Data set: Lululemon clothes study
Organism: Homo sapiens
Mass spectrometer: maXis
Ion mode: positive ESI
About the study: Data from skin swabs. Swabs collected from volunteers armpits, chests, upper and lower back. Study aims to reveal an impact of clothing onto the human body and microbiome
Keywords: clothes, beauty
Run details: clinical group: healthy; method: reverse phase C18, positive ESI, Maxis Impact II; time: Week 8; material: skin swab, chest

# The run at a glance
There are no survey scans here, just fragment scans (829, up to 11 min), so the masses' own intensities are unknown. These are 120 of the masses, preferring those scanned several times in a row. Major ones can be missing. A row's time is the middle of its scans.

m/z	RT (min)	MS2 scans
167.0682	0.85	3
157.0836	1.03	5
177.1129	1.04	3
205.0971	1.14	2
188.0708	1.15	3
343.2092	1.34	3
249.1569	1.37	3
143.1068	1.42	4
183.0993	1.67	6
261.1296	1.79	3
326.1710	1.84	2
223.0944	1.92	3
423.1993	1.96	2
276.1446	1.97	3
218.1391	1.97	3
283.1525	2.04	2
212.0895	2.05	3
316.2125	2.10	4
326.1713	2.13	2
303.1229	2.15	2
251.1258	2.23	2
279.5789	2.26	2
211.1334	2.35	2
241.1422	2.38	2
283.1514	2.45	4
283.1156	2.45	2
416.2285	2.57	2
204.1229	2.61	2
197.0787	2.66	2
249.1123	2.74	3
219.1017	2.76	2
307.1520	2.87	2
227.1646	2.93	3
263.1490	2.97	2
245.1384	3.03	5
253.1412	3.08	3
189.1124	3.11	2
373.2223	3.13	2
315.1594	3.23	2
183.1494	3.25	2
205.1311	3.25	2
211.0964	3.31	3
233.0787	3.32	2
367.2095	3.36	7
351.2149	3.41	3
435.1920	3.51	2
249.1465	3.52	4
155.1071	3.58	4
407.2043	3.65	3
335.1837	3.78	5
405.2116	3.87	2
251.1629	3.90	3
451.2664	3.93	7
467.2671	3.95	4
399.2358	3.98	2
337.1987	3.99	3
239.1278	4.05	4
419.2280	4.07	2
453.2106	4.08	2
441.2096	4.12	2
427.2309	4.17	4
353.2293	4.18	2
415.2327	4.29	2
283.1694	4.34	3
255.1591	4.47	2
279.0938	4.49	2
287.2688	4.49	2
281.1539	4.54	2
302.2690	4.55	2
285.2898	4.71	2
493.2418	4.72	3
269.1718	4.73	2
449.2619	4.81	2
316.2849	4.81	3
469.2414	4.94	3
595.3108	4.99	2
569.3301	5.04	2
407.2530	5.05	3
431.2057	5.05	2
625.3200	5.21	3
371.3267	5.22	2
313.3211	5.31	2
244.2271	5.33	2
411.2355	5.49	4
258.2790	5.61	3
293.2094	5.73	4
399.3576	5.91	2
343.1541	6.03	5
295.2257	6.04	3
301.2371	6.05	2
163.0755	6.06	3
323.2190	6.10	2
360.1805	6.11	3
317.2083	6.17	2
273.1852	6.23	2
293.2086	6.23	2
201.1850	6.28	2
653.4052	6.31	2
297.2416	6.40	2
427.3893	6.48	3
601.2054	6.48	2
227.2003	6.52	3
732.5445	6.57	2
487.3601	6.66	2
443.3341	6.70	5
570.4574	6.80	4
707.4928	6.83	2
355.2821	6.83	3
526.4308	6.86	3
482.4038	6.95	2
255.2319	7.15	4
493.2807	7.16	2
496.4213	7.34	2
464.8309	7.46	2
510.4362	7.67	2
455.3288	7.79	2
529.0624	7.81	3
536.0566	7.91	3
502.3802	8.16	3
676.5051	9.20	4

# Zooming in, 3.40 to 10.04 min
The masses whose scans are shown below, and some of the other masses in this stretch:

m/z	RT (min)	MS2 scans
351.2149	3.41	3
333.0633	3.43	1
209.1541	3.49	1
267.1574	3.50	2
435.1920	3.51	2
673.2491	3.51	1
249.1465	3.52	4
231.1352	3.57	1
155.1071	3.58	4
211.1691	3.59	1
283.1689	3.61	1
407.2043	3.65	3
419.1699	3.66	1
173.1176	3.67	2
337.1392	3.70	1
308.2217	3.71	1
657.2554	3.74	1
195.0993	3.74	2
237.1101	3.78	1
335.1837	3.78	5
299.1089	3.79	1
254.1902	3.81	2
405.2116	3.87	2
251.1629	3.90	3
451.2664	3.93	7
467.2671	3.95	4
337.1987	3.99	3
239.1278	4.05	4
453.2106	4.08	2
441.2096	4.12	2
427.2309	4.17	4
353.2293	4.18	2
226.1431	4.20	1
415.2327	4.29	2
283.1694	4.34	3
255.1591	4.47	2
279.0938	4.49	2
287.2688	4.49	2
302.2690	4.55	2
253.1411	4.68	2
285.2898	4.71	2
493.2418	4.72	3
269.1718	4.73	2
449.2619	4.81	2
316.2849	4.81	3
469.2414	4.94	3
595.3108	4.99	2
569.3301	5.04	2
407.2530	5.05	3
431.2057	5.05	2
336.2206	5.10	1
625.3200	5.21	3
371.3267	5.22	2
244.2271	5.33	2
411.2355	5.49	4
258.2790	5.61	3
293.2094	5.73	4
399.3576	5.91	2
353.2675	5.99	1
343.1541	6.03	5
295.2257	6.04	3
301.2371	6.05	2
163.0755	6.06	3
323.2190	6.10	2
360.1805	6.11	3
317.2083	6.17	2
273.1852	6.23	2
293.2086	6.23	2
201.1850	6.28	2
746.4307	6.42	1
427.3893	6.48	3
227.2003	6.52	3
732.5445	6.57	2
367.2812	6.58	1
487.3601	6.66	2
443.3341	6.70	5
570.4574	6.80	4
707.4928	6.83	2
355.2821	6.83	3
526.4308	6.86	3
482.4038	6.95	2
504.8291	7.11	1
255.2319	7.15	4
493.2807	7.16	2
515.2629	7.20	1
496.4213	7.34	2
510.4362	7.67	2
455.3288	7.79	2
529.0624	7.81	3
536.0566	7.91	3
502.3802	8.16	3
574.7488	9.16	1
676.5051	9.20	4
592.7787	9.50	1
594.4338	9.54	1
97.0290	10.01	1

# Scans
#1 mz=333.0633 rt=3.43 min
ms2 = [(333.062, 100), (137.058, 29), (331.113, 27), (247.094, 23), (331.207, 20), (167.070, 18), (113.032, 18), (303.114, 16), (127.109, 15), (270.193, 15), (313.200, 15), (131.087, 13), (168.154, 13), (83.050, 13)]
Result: Composition C12H14N4NaO4S+; not identified further. Another ion of the same compound would help confirm this.

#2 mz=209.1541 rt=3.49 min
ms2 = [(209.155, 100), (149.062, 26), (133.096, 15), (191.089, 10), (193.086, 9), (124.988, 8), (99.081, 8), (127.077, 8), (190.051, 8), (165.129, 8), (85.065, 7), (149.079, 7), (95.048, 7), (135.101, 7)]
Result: Composition C13H21O2+; not identified further. A better scan would help confirm this.

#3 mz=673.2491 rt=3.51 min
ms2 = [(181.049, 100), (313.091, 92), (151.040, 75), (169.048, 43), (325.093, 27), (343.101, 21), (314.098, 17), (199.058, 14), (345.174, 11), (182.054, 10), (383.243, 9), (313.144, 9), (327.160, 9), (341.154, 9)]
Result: C34H41O14+; most likely C34H40O14 as [M+H]+. No structure assigned. Confidence 0.88.
Fragment ions: 151.040 C8H7O3+; 169.048 C8H9O4+; 181.049 C9H9O4+; 199.058 C9H11O5+; 313.091 C14H17O8+; 313.144 C19H21O4+; 325.093 C15H17O8+; 327.160 C20H23O4+; 341.154 C24H21O2+; 343.101 C15H19O9+

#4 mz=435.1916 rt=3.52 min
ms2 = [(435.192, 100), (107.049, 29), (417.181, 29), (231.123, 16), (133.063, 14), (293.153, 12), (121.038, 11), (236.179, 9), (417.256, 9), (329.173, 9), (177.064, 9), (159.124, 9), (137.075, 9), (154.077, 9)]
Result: Neutral losses: H2O to 417.181. Formula candidates: C25H27N2O5+ 0.58. If right, neutral C25H26N2O5, [M+H]+. If C25H27N2O5+: fragments: 417.181 C25H25N2O4+, 231.123 C11H19O5+, 177.064 C9H9N2O2+, 133.063 C4H9N2O3+, 121.038 C6H5N2O+, 107.049 C7H7O+.

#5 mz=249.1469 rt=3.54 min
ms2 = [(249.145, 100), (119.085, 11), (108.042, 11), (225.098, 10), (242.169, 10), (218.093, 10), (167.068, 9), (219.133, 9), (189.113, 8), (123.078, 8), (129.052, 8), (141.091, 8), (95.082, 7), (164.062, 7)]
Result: Tentative composition C13H22NaO3+. Another ion of the same compound would help confirm this.

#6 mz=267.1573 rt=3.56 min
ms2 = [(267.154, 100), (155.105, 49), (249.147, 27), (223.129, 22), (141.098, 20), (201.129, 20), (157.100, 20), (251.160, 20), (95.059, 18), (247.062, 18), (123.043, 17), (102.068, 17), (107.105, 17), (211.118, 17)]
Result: Neutral losses: H2O to 249.147.

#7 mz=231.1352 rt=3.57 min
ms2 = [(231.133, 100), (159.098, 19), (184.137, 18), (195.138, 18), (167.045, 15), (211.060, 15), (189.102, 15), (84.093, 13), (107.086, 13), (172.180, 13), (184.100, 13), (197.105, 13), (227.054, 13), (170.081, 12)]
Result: Composition C13H20NaO2+; not identified further. Another ion of the same compound would help confirm this.

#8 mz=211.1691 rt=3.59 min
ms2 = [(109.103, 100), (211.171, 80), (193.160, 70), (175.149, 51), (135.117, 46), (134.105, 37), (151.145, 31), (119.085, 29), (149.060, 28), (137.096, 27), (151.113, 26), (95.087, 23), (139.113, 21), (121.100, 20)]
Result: C13H23O2+; most likely C13H22O2 as [M+H]+. No structure assigned. Confidence 0.78.
Fragment ions: 95.087 C7H11+ (C6H12O2 lost); 109.103 C8H13+ (C5H10O2 lost); 121.100 C9H13+ (C4H10O2 lost); 135.117 C10H15+ (C3H8O2 lost); 137.096 C9H13O+ (C4H10O lost); 139.113 C9H15O+ (C4H8O lost); 151.113 C10H15O+ (C3H8O lost); 175.149 C13H19+ (2 H2O lost); 193.160 C13H21O+ (H2O lost); 211.171 C13H23O2+ precursor

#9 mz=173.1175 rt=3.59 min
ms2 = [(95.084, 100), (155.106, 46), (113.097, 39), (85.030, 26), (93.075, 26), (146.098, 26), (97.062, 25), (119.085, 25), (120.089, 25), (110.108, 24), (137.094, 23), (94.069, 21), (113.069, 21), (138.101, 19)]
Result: C9H17O3+; most likely C9H16O3 as [M+H]+. No structure assigned. Confidence 0.80.
Fragment ions: 85.030 C4H5O2+ (C5H12O lost); 95.084 C7H11+ (C2H6O3 lost); 113.097 C7H13O+ (C2H4O2 lost); 119.085 C9H11+ (3 H2O lost); 155.106 C9H15O2+ (H2O lost)
Chance of each structure for C9H16O3 [M+H]+: 5-[(1S,2R)-1-hydroxy-2-methylbutyl]oxolan-2-one, CCC(C)C(O)C1CCC(=O)O1 0.05; 3-oxo-nonanoic acid, CCCCCCC(=O)CC(=O)O 0.04; 7-methyl-3-oxooctanoic acid, CC(C)CCCC(=O)CC(=O)O 0.04; none of these 0.87

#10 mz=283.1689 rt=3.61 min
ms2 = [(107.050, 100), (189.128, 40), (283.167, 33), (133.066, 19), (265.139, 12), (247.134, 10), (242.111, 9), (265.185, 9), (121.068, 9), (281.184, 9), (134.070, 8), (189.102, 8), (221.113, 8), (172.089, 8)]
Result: C19H23O2+; most likely C19H22O2 as [M+H]+. No structure assigned. Confidence 0.75.
Fragment ions: 107.050 C7H7O+ (C12H16O lost); 133.066 C9H9O+ (C10H14O lost); 189.128 C13H17O+ (C6H6O lost); 283.167 C19H23O2+ precursor

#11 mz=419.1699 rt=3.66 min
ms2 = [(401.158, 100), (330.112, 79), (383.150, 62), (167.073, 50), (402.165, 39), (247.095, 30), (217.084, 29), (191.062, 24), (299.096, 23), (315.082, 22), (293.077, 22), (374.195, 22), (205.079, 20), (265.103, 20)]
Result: Composition C22H27O8+; not identified further. A better scan would help confirm this.

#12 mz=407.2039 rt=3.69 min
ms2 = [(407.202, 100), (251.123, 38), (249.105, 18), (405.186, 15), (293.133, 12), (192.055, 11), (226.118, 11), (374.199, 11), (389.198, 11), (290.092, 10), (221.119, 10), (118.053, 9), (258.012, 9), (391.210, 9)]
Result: Tentative composition C20H32NaO7+. This spectrum alone may not be enough to confirm it.

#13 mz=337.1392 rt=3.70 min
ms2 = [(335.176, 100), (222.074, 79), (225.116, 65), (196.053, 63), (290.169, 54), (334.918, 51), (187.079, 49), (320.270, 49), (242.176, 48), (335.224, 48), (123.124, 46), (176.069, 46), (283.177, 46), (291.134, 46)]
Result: Composition C19H22NaO4+; not identified further. Another ion of the same compound would help confirm this. Some main peaks are unassigned, so the spectrum may be mixed.

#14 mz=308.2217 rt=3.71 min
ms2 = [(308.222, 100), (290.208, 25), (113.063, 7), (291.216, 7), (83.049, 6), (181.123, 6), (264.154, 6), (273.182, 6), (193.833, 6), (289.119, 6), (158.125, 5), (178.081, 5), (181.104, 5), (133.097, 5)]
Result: Tentative composition C18H30NO3+.

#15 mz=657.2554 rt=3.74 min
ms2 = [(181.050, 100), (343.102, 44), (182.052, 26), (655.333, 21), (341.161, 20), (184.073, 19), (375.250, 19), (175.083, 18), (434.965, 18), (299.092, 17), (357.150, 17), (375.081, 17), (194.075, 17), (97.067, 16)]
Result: Tentative composition C34H41O13+. A better scan would help confirm this. Confidence 0.76.
Fragment ions: 181.050 C9H9O4+; 299.092 C17H15O5+; 341.161 C17H25O7+; 343.102 C15H19O9+; 357.150 C24H21O3+; 375.250 C23H35O4+

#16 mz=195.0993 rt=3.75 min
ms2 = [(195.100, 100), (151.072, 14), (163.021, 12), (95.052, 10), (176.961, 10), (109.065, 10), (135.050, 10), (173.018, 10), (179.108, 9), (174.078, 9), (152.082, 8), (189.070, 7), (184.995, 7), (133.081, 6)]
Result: Comes out with scan 9, and together they fit one molecule, C9H16O3, as [M+H]+ there and [M+Na]+ here. That would make the ion C9H16NaO3+.

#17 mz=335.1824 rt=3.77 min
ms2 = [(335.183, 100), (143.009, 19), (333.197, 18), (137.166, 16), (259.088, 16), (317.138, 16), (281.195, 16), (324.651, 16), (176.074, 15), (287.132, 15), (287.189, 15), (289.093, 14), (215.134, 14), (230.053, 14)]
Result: Tentative composition C19H27O5+. This spectrum alone may not be enough to confirm it. Some main peaks are unassigned, so the spectrum may be mixed.

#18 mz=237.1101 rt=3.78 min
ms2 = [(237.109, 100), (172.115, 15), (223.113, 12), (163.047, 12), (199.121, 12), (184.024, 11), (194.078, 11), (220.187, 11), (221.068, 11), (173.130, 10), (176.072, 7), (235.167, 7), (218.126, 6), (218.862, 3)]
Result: Composition C11H18NaO4+; not identified further. Another ion of the same compound would help confirm this.

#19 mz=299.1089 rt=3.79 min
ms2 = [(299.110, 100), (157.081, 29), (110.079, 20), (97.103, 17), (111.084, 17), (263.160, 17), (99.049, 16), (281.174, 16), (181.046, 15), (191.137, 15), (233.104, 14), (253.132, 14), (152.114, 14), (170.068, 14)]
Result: Tentative composition C12H20NaO7+. Another ion of the same compound would help confirm this. Some main peaks are unassigned, so the spectrum may be mixed.

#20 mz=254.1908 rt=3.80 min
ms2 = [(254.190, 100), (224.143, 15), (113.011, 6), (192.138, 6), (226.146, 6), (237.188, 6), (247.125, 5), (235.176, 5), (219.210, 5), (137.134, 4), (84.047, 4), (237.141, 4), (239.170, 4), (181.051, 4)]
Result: Tentative composition C18H24N+. A better scan would help confirm this.

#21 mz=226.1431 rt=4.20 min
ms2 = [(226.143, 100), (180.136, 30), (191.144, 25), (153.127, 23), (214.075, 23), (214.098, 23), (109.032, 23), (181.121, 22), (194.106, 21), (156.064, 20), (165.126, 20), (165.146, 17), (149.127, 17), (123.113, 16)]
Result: Tentative composition C12H20NO3+. A better scan would help confirm this.

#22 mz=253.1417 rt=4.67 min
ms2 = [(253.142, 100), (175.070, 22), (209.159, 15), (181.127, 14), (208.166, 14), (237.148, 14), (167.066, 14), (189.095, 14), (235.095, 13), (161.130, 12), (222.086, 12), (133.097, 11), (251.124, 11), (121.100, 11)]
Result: Composition C12H22NaO4+; not identified further. Another ion of the same compound would help confirm this.

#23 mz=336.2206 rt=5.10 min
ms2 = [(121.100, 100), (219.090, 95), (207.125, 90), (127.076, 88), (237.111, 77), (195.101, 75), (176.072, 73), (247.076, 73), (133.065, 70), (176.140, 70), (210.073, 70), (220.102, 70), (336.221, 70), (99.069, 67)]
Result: Formula candidates: C19H30NO4+ 0.14.

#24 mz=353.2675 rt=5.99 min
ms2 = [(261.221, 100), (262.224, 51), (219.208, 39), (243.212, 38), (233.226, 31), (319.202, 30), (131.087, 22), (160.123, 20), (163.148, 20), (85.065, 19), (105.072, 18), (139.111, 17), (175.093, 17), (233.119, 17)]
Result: Tentative composition C21H37O4+. Some main peaks are unassigned, so the spectrum may be mixed.

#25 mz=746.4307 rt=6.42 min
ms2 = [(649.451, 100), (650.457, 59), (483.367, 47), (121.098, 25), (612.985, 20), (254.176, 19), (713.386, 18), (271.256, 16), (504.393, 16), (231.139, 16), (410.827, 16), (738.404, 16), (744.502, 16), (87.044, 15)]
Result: Small ions: 87.044 C4H7O2+.

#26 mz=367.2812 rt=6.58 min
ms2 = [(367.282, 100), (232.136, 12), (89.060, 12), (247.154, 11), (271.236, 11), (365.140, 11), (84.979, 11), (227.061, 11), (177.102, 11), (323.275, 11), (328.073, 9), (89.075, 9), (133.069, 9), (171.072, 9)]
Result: Small ions: 89.060 C4H9O2+. Commonly read as 89.060 (polyethylene glycol unit), though other structures fit.

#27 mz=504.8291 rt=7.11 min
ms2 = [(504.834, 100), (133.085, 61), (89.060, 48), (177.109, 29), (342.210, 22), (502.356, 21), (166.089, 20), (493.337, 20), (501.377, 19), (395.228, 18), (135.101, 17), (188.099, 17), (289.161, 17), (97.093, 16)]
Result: Small ions: 135.101 C6H15O3+, 89.060 C4H9O2+. Commonly read as 89.060 (polyethylene glycol unit), though other structures fit.

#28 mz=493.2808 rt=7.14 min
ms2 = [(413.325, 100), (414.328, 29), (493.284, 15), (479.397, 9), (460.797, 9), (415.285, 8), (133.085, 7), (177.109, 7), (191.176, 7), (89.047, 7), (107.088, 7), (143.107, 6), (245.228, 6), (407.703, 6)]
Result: [M+Na]+ of C22H46O8S; a weak lead is CCCCCCCCCCCCCCOCCOCCOCCOCCOS(=O)(=O)O or something close to it. Another ion of the same compound would help confirm this. Confidence 0.56.
Fragment ions: 133.085 C6H13O3+; 143.107 C8H15O2+; 413.325 C22H46NaO5+ (SO3 lost); 415.285 C21H44NaO4S+ (CH2O4 lost); 493.284 C22H46NaO8S+ precursor

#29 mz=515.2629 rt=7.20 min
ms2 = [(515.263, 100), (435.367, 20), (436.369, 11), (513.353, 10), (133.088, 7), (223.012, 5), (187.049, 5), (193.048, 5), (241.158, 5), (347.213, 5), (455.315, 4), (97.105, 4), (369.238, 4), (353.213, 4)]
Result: Elutes with scan 28, and together they fit one molecule, C22H46O8S, as [M+Na]+ there and [M+2Na-H]+ here. Without that clue: Neutral losses: C6H10O5 to 353.213.

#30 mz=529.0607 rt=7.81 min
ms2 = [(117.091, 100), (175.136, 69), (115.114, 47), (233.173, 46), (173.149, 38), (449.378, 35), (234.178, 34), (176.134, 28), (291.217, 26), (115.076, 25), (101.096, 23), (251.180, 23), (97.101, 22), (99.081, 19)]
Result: Small ions: 115.114 C7H15O+, 97.101 C7H13+.

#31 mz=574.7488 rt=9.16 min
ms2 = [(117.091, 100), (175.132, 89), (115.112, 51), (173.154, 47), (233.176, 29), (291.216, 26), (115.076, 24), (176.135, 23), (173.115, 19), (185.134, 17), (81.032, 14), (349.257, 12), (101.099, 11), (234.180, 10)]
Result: Not annotated.

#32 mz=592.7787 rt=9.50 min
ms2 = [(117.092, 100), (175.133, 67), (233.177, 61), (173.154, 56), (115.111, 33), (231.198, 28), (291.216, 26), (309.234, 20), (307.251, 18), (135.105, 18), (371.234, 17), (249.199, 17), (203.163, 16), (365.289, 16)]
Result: Unknown.

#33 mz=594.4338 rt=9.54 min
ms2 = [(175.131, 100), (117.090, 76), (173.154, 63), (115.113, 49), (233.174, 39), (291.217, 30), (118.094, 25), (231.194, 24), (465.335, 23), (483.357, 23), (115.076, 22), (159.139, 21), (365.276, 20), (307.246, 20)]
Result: Formula candidates: C34H60NO7+ 0.40.

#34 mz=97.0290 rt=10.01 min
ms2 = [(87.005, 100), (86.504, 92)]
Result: Tentative composition C5H5O2+. A better scan would help confirm this. Some main peaks are unassigned, so the spectrum may be mixed.

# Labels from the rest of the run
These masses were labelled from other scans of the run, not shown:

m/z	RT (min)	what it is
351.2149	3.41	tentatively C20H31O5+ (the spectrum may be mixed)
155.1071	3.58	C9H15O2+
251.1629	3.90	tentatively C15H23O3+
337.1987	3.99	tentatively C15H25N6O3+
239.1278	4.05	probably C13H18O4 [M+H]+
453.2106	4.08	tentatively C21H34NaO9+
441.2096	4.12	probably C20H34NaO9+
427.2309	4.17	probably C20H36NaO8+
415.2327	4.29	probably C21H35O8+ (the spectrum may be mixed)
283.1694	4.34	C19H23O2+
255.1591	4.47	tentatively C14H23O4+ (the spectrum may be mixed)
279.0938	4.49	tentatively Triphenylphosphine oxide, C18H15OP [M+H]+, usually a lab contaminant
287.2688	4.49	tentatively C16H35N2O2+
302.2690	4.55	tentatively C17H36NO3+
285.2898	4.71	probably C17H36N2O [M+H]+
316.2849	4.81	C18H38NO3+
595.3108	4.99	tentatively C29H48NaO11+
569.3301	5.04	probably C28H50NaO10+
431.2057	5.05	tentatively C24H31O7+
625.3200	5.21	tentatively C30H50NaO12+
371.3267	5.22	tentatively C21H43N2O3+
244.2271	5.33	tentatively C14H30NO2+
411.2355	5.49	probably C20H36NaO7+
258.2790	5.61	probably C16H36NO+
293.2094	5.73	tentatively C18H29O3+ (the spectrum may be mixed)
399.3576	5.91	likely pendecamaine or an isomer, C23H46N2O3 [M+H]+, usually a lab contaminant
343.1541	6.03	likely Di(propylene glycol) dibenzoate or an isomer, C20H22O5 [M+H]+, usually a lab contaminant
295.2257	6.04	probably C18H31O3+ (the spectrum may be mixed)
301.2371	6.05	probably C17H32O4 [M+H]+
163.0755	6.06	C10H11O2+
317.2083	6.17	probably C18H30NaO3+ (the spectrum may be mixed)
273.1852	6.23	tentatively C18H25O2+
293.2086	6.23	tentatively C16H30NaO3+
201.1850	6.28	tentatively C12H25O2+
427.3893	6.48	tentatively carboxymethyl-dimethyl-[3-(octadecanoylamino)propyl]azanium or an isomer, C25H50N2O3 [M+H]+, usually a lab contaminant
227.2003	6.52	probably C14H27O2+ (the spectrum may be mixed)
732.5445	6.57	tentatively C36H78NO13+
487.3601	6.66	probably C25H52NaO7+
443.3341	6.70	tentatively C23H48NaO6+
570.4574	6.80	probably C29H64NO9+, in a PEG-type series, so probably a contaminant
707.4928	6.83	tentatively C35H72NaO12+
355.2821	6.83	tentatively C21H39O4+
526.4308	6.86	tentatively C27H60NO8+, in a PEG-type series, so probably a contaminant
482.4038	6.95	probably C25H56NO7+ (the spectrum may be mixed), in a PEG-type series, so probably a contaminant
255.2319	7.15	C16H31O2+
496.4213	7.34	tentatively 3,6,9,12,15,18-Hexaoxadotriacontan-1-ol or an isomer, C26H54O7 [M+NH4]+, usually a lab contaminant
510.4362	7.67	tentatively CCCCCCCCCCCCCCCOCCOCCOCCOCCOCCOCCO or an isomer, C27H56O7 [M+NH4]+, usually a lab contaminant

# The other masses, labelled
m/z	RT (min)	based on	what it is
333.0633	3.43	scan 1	probably C12H14N4NaO4S+
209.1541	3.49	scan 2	probably C13H21O2+
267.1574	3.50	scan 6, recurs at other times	unlabelled (perhaps background, or a peak's tail)
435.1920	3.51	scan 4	unlabelled
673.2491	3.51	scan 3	probably C34H40O14 [M+H]+
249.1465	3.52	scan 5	tentatively C13H22NaO3+
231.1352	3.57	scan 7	probably C13H20NaO2+
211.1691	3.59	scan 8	probably C13H22O2 [M+H]+
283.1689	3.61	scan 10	probably C19H22O2 [M+H]+
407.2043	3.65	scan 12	tentatively C20H32NaO7+
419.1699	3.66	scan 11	probably C22H27O8+
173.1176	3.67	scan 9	probably C9H16O3 [M+H]+
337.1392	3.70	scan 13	probably C19H22NaO4+ (the spectrum may be mixed)
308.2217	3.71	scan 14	tentatively C18H30NO3+
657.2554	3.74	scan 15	tentatively C34H41O13+
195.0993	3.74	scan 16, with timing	probably [M+Na]+ of the molecule that gives 173.1176 (C9H16O3)
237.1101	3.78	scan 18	probably C11H18NaO4+
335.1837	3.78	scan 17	tentatively C19H27O5+ (the spectrum may be mixed)
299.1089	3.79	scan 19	tentatively C12H20NaO7+ (the spectrum may be mixed)
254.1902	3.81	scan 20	tentatively C18H24N+
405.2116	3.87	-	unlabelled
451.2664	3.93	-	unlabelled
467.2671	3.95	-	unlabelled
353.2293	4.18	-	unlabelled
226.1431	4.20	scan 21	tentatively C12H20NO3+
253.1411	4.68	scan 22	probably C12H22NaO4+
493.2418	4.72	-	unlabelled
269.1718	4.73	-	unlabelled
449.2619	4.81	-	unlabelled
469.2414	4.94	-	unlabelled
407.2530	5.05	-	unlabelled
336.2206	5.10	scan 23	unlabelled
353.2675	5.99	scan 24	tentatively C21H37O4+ (the spectrum may be mixed)
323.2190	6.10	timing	probably [M+Na]+ of the molecule that gives 301.2371 (C17H32O4)
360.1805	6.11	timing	probably [M+NH4]+ of the molecule that gives 343.1541 (likely Di(propylene glycol) dibenzoate or an isomer), usually a lab contaminant
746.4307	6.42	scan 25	unlabelled
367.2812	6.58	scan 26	unlabelled
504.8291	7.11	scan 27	unlabelled
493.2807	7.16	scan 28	tentatively CCCCCCCCCCCCCCOCCOCCOCCOCCOS(=O)(=O)O or an isomer, C22H46O8S [M+Na]+, usually a lab contaminant
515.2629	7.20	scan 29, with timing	probably [M+2Na-H]+ of the molecule that gives 493.2807 (tentatively CCCCCCCCCCCCCCOCCOCCOCCOCCOS(=O)(=O)O or an isomer), usually a lab contaminant
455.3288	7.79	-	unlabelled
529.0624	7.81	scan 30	unlabelled
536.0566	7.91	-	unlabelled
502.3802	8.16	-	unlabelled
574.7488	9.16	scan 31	unlabelled
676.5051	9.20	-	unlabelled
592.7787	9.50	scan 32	unlabelled
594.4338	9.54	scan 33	unlabelled
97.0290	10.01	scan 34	tentatively C5H5O2+ (the spectrum may be mixed)

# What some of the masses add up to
- At 3.67 min, 2 masses probably come from one molecule, C9H16O3: 173.1176 [M+H]+ and 195.0993 [M+Na]+.
- At 6.03 min, 2 masses probably come from one molecule, likely Di(propylene glycol) dibenzoate or an isomer (C20H22O5), usually a lab contaminant: 343.1541 [M+H]+ and 360.1805 [M+NH4]+.
- At 6.05 min, 2 masses probably come from one molecule, C17H32O4: 301.2371 [M+H]+ and 323.2190 [M+Na]+.
- At 7.16 min, 2 masses probably come from one molecule, tentatively CCCCCCCCCCCCCCOCCOCCOCCOCCOS(=O)(=O)O or an isomer (C22H46O8S), usually a lab contaminant: 493.2807 [M+Na]+ and 515.2629 [M+2Na-H]+.